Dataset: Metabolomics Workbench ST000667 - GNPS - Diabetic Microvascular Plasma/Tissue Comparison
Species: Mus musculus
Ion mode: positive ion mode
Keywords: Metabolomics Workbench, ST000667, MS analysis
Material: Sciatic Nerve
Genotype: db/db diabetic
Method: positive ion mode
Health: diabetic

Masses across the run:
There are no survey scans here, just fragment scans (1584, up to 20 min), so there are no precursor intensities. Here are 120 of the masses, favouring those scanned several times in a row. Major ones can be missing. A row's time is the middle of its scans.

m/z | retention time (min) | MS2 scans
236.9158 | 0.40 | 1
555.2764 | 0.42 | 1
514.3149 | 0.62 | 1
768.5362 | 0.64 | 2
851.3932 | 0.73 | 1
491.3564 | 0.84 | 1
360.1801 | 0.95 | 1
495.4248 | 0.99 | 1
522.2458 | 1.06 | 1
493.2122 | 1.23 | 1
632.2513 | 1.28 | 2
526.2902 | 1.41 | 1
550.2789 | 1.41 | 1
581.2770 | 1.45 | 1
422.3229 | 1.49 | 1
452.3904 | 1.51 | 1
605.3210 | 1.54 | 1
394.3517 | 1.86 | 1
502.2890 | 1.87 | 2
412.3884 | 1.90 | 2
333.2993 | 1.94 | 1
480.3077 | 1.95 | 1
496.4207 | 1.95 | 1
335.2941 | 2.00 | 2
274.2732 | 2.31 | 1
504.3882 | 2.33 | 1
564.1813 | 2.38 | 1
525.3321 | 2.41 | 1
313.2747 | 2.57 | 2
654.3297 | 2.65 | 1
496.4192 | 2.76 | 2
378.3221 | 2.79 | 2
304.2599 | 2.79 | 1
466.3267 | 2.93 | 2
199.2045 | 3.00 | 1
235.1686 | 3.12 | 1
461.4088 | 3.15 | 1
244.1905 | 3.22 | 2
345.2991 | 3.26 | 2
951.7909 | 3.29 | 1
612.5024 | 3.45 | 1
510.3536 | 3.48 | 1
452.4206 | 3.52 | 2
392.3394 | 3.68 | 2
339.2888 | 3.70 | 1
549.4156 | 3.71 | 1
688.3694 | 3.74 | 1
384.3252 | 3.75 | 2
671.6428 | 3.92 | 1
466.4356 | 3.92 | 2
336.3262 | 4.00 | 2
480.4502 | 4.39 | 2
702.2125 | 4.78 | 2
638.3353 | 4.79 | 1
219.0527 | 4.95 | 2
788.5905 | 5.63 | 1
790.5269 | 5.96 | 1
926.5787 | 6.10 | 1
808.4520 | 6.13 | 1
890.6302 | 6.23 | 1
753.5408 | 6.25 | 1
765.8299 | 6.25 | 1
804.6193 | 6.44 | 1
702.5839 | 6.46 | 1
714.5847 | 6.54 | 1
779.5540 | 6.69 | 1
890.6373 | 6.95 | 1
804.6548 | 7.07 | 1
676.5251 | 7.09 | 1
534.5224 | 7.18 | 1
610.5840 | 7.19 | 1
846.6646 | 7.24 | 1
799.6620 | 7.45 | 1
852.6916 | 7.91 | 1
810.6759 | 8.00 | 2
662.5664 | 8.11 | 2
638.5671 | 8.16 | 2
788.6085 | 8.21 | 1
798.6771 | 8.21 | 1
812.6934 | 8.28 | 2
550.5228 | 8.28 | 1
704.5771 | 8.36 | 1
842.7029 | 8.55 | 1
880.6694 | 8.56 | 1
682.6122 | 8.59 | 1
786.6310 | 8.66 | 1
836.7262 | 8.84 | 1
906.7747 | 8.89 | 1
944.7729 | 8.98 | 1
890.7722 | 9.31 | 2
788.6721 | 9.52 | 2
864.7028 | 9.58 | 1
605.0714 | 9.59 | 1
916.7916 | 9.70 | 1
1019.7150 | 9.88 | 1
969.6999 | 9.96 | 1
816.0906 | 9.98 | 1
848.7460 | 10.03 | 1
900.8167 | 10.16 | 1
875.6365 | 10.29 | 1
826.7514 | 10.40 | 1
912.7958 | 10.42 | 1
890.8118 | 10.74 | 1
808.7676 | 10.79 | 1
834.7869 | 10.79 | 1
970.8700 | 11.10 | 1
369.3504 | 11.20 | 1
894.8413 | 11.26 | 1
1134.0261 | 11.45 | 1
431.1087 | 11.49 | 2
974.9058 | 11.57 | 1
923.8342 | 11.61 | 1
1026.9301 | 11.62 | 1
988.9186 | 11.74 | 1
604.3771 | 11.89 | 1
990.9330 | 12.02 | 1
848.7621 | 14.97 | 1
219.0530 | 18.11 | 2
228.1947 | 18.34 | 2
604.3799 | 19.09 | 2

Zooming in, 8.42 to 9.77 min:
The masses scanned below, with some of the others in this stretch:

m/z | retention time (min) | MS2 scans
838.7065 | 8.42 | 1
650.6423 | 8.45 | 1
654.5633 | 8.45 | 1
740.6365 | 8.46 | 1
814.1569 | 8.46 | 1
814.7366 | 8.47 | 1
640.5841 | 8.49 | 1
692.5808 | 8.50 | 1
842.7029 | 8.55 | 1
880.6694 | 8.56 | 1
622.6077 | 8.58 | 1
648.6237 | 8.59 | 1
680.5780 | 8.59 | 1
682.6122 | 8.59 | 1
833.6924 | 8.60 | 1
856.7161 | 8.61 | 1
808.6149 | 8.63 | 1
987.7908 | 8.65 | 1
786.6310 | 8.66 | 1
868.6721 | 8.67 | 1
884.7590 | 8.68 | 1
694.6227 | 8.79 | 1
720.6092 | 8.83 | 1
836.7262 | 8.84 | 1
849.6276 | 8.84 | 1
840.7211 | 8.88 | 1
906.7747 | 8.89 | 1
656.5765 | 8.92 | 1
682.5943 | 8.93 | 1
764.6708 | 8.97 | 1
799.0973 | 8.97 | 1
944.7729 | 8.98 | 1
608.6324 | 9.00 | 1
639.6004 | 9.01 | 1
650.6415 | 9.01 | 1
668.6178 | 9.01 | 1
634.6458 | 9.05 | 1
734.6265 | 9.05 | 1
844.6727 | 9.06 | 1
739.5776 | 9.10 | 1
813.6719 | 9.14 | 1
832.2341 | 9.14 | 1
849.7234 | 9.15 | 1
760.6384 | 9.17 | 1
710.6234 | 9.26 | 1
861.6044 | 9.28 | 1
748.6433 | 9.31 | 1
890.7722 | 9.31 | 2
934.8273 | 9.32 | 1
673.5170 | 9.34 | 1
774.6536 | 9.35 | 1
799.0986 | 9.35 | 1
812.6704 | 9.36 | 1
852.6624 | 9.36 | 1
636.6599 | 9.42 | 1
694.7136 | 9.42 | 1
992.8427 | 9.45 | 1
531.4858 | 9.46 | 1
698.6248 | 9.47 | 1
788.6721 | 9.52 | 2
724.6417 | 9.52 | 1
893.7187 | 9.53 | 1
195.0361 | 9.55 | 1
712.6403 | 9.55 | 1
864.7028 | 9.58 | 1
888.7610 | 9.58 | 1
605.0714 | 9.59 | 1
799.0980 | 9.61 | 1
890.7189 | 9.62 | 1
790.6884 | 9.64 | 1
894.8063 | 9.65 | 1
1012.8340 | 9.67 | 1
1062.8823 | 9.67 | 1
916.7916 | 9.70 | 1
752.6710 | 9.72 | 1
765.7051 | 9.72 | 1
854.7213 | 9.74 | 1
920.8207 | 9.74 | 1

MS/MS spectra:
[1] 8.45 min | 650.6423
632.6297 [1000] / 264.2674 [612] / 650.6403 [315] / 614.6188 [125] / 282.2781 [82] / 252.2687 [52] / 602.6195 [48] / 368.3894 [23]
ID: Level 3: Cer 18:1;O2/24:0 | C42H83NO3 | [M+H]+.
Peaks: 650.6403 C42H84NO3+ (precursor); 282.2781 C18H36NO+; 264.2674 C18H34N+; 252.2687 C17H34N+

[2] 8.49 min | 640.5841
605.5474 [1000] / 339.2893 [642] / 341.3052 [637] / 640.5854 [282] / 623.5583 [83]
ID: diacylglycerol; DG 18:0_18:1; C39H74O5; [M+NH4]+.
Peaks: 640.5854 C39H78NO5+ (precursor); 623.5583 C39H75O5+ (loss of NH3); 605.5474 C39H73O4+ (loss of H2O + NH3); 341.3052 C21H41O3+; 339.2893 C21H39O3+

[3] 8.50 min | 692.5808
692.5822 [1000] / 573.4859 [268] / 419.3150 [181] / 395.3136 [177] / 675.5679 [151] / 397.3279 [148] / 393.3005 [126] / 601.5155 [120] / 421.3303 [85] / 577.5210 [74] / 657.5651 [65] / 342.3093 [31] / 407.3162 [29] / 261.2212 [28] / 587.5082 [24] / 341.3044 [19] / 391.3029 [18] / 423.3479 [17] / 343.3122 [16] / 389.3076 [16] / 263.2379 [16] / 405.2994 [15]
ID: Best ion formula, uncertain: C42H78NO6+. Estimated probability 0.69.
Peaks: 692.5822 C42H78NO6+ (precursor); 657.5651 C42H75NO4+•; 601.5155 C39H69O4+ (loss of C3H9NO2); 577.5210 C37H69O4+; 573.4859 C37H65O4+; 423.3479 C26H47O4+; 421.3303 C26H45O4+; 419.3150 C26H43O4+; 407.3162 C25H43O4+; 405.2994 C25H41O4+; 395.3136 C24H43O4+; 393.3005 C24H41O4+; 389.3076 C25H41O3+; 341.3044 C21H41O3+; 263.2379 C18H31O+; 261.2212 C18H29O+

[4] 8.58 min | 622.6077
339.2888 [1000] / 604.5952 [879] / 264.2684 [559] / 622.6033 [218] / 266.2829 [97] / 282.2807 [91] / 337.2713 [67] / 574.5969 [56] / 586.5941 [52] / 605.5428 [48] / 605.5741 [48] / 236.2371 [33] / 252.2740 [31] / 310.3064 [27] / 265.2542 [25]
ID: Fragments are those of a ceramide. Mass fits Cer 18:1;O2/22:0, C40H79NO3, as [M+H]+.
Peaks: 586.5941 C40H76NO+ (loss of 2 H2O); 574.5969 C39H76NO+ (loss of CH4O2); 339.2888 C21H39O3+; 282.2807 C18H36NO+; 266.2829 C18H36N+; 264.2684 C18H34N+

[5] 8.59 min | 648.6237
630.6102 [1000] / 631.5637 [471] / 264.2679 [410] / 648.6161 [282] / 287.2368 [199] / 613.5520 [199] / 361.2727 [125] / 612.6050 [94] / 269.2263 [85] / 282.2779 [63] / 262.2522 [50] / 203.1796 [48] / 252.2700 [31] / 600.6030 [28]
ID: The fragments point to ceramide: Cer 18:1;O2/24:1, C42H81NO3, [M+H]+. Double-bond positions are not determined.
Peaks: 612.6050 C42H78NO+ (loss of 2 H2O); 287.2368 C20H31O+; 282.2779 C18H36NO+; 269.2263 C20H29+; 264.2679 C18H34N+; 262.2522 C18H32N+; 203.1796 C15H23+

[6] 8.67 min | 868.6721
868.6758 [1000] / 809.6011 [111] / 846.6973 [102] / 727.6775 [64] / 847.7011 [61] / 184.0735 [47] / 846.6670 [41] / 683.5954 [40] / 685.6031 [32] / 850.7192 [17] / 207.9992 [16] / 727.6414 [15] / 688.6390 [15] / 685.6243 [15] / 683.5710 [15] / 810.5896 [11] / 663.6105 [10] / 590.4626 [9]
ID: Probably PC 40:0, C48H96NO8P, as [M+Na]+. Another ion of the same compound would help confirm this. Estimated probability 0.76.
Peaks: 868.6758 C48H96NNaO8P+ (precursor); 809.6011 C45H87NaO8P+ (loss of C3H9N); 207.9992 C3H8NNaO6P+

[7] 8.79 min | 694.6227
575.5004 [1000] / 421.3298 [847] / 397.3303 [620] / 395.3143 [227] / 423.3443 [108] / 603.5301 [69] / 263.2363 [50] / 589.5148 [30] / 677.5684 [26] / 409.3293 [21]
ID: Best ion formula, uncertain: C43H84NO5+.

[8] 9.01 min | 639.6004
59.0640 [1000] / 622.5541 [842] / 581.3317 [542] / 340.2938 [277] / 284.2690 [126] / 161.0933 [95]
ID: Ion formula C42H80NaO2+; adduct and structure open. Another ion of the same compound would help confirm this.

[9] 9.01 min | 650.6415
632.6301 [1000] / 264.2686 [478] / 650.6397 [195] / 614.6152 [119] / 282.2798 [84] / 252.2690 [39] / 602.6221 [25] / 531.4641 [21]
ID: ceramide; Cer 18:1;O2/24:0; C42H83NO3; [M+H]+.
Peaks: 650.6397 C42H84NO3+ (precursor); 282.2798 C18H36NO+; 264.2686 C18H34N+

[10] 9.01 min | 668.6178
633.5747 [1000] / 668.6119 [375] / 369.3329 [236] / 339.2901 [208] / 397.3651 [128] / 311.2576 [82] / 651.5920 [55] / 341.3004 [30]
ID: Ion formula C41H82NO5+; adduct and structure open.

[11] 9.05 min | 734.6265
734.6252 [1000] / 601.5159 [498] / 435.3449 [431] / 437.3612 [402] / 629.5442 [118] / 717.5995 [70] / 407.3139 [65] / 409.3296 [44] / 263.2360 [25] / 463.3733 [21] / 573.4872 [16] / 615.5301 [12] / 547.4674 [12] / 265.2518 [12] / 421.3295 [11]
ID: Level 3: TG 42:3 | C45H80O6 | [M+NH4]+.
Peaks: 734.6252 C45H84NO6+ (precursor); 717.5995 C45H81O6+ (loss of NH3); 601.5159 C39H69O4+; 437.3612 C27H49O4+; 435.3449 C27H47O4+; 409.3296 C25H45O4+; 407.3139 C25H43O4+; 263.2360 C18H31O+

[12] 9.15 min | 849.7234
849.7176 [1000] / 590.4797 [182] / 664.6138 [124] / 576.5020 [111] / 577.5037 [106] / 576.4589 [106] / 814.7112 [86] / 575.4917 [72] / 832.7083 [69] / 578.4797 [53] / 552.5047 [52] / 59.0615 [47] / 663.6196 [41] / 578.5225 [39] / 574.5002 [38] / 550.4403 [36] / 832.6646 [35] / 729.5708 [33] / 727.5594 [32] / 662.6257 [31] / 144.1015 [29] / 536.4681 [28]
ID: Mass differences fit NH3 to 832.7083. Small ions: 59.0615 C2H7N2+. Formula: undetermined. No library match.

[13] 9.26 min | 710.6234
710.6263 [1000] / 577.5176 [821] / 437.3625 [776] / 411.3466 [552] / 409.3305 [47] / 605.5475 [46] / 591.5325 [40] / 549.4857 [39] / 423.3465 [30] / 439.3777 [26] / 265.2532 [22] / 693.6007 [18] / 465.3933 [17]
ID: triacylglycerol; TG 40:1; C43H80O6; [M+NH4]+.
Peaks: 710.6263 C43H84NO6+ (precursor); 605.5475 C39H73O4+; 591.5325 C38H71O4+; 577.5176 C37H69O4+; 549.4857 C35H65O4+; 437.3625 C27H49O4+; 411.3466 C25H47O4+; 409.3305 C25H45O4+

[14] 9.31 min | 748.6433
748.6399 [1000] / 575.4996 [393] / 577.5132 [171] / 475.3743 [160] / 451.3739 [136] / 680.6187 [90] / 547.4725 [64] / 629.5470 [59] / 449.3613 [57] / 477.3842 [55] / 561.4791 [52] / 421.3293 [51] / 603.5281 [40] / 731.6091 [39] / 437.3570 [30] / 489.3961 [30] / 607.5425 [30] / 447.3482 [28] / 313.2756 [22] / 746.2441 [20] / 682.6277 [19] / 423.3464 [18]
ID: Best ion formula, uncertain: C46H86NO6+.

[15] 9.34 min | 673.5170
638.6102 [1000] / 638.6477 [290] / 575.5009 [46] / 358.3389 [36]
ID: Likely inorganic or metal-containing ion. Estimated probability 0.80.

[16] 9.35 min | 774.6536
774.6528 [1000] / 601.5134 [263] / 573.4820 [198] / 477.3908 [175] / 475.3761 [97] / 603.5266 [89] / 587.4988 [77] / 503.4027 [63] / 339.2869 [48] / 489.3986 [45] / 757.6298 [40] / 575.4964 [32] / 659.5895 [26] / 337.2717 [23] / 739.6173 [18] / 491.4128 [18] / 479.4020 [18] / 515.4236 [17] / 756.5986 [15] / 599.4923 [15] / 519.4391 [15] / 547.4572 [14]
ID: Level 4: C48H88NO6+.
Peaks: 774.6528 C48H88NO6+ (precursor); 757.6298 C48H85O6+ (loss of NH3); 603.5266 C38H69NO4+•; 519.4391 C33H59O4+; 491.4128 C31H55O4+; 475.3761 C30H51O4+; 337.2717 C21H37O3+

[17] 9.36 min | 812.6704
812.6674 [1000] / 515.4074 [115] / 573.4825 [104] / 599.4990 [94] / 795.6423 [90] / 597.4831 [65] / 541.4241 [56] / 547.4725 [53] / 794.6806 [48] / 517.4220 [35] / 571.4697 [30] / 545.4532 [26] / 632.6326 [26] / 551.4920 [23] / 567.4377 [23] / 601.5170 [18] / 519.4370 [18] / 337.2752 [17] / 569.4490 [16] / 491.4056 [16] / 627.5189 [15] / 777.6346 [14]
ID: Precursor ion composition C51H90NO6+; no structure assigned.
Peaks: 777.6346 C51H85O5+ (loss of H2O + NH3); 632.6326 C42H82NO2+; 627.5189 C40H69NO4+•; 601.5170 C39H69O4+; 571.4697 C37H63O4+; 569.4490 C36H59NO4+•; 567.4377 C37H59O4+; 547.4725 C35H63O4+; 545.4532 C35H61O4+; 541.4241 C35H57O4+; 515.4074 C33H55O4+; 337.2752 C21H37O3+

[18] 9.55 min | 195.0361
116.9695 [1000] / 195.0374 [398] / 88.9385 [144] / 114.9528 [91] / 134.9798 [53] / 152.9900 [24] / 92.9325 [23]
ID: Likely inorganic or metal-containing ion. Estimated probability 0.80.

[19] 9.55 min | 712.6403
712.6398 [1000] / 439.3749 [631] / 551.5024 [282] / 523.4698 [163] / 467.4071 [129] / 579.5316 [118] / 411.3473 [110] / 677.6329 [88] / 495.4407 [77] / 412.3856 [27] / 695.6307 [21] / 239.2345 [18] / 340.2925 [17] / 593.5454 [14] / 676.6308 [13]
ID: Level 3: TG 40:0 | C43H82O6 | [M+NH4]+.
Peaks: 712.6398 C43H86NO6+ (precursor); 579.5316 C37H71O4+; 551.5024 C35H67O4+; 523.4698 C33H63O4+; 495.4407 C31H59O4+; 467.4071 C29H55O4+; 411.3473 C25H47O4+

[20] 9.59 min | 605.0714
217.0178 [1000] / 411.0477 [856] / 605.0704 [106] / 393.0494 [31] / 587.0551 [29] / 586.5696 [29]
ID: Candidate ion formulas, none certain: C26H21O17+, score 0.40. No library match.

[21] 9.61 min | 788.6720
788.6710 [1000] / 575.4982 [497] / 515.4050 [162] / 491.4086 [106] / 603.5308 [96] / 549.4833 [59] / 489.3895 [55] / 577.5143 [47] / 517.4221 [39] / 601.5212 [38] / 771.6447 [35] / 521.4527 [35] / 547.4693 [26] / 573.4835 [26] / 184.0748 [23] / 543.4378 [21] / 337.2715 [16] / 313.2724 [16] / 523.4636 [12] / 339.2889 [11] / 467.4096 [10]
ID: triacylglycerol; TG 46:4; C49H86O6; [M+NH4]+.
Peaks: 788.6710 C49H90NO6+ (precursor); 601.5212 C39H69O4+; 547.4693 C35H63O4+; 543.4378 C35H59O4+; 517.4221 C33H57O4+; 491.4086 C31H55O4+

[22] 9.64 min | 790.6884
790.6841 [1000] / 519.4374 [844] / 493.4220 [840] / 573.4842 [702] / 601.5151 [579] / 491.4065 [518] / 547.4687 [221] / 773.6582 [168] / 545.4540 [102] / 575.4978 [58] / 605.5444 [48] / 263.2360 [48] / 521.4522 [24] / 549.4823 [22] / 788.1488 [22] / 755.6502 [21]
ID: Level 3: TG 46:3 | C49H88O6 | [M+NH4]+. Sum composition; the individual chains are not resolved.
Peaks: 790.6841 C49H92NO6+ (precursor); 545.4540 C35H61O4+; 263.2360 C18H31O+

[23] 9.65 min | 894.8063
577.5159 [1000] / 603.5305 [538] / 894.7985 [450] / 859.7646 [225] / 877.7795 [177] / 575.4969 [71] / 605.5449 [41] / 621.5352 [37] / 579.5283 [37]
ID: Best ion formula, uncertain: C55H108NO7+.
Peaks: 577.5159 C37H69O4+

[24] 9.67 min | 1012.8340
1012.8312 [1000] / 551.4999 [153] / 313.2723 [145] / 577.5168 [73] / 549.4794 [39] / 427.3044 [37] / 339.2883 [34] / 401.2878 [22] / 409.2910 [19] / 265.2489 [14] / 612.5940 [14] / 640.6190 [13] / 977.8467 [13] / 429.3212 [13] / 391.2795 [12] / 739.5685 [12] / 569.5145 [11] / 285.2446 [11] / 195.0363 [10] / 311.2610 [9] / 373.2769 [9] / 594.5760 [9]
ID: Formula: undetermined. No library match. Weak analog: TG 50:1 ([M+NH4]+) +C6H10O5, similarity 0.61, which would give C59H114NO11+.

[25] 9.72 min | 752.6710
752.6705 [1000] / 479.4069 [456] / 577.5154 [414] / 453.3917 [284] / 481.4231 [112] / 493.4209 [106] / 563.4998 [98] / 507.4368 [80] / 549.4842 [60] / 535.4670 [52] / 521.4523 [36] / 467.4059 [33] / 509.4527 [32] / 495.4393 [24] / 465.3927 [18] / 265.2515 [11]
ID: Lipid: TG 43:1 (C46H86O6, [M+NH4]+).
Peaks: 752.6705 C46H90NO6+ (precursor); 495.4393 C31H59O4+; 481.4231 C30H57O4+; 479.4069 C30H55O4+; 453.3917 C28H53O4+

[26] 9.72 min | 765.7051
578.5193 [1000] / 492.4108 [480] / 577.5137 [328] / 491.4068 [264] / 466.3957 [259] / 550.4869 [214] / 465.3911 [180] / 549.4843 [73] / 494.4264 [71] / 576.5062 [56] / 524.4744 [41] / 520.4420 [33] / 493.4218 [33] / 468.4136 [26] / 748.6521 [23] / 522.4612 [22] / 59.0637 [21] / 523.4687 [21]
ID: Best ion formula, uncertain: C47H93N2O5+. Another ion of the same compound would help confirm this. Estimated probability 0.88.
Peaks: 578.5193 C36H68NO4+; 550.4869 C34H64NO4+; 465.3911 C29H53O4+

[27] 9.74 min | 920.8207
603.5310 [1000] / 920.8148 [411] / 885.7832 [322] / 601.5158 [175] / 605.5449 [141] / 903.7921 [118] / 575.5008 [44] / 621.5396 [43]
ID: Formula: undetermined. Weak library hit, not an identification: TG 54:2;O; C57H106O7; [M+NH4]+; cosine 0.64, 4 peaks.

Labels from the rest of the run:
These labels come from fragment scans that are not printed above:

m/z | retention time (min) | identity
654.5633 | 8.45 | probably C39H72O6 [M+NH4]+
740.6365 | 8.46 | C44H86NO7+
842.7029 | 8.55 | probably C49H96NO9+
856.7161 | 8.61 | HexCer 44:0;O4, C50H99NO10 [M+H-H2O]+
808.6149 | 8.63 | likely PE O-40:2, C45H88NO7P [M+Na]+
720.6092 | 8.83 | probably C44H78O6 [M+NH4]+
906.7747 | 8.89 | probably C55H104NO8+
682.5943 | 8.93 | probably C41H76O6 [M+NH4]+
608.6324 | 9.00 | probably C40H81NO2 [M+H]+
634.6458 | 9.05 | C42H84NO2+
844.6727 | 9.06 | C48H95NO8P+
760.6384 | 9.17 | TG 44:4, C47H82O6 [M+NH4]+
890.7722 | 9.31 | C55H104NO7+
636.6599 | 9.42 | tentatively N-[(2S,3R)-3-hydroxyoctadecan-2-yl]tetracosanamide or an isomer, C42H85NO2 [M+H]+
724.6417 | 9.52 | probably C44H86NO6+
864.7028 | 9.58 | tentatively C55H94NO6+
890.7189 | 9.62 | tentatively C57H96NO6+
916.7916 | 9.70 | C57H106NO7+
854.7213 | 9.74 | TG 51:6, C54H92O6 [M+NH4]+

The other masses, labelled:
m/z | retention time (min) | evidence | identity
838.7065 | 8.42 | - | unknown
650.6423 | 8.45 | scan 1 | Cer 18:1;O2/24:0, C42H83NO3 [M+H]+
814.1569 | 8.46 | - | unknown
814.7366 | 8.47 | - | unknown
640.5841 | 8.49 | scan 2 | DG 18:0_18:1, C39H74O5 [M+NH4]+
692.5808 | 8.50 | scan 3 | tentatively C42H78NO6+
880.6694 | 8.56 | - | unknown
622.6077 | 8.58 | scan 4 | Cer 18:1;O2/22:0, C40H79NO3 [M+H]+
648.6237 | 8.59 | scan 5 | Cer 18:1;O2/24:1, C42H81NO3 [M+H]+
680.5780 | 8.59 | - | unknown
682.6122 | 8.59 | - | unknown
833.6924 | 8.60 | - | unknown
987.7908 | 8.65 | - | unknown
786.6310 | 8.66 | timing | probably [M+H]+ of the molecule that gives 808.6149 (likely PE O-40:2)
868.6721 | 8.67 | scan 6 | likely PC 40:0, C48H96NO8P [M+Na]+
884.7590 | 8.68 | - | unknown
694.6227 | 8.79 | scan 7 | tentatively C43H84NO5+
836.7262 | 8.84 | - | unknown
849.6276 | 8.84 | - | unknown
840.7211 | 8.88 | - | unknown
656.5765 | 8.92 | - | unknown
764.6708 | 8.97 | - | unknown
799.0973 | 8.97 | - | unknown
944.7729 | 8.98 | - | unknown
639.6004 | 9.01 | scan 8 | probably C42H80NaO2+
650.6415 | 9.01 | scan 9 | Cer 18:1;O2/24:0, C42H83NO3 [M+H]+
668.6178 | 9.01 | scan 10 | probably C41H82NO5+
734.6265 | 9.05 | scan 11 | TG 42:3, C45H80O6 [M+NH4]+
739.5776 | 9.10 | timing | probably [M+Na]+ of the molecule that gives 734.6265 (TG 42:3)
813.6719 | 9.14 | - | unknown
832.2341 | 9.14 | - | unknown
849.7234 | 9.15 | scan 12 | unknown
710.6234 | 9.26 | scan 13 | TG 40:1, C43H80O6 [M+NH4]+
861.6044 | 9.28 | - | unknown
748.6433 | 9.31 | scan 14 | tentatively C46H86NO6+
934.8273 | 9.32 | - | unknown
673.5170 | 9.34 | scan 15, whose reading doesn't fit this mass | unknown
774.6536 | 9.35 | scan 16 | C48H88NO6+
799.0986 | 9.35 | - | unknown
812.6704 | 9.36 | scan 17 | C51H90NO6+
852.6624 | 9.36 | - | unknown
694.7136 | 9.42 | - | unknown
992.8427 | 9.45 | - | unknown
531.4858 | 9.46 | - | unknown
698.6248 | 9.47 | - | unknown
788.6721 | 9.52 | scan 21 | TG 46:4, C49H86O6 [M+NH4]+
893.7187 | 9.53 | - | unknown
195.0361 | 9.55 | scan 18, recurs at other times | probably an inorganic or metal-containing ion (perhaps background, or a peak's tail)
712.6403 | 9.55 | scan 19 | TG 40:0, C43H82O6 [M+NH4]+
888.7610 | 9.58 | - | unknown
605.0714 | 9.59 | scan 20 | unknown
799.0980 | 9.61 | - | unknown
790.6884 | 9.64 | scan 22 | TG 46:3, C49H88O6 [M+NH4]+
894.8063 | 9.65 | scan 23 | tentatively C55H108NO7+
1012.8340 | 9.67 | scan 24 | unknown
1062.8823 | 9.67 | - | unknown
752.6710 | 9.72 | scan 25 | TG 43:1, C46H86O6 [M+NH4]+
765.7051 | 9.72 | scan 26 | tentatively C47H93N2O5+
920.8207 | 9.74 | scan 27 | unknown

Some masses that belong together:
- At 8.63 min, 2 masses probably come from one molecule, likely PE O-40:2 (C45H88NO7P): 808.6149 [M+Na]+ and 786.6310 [M+H]+.
- At 9.05 min, 2 masses probably come from one molecule, TG 42:3 (C45H80O6): 734.6265 [M+NH4]+ and 739.5776 [M+Na]+.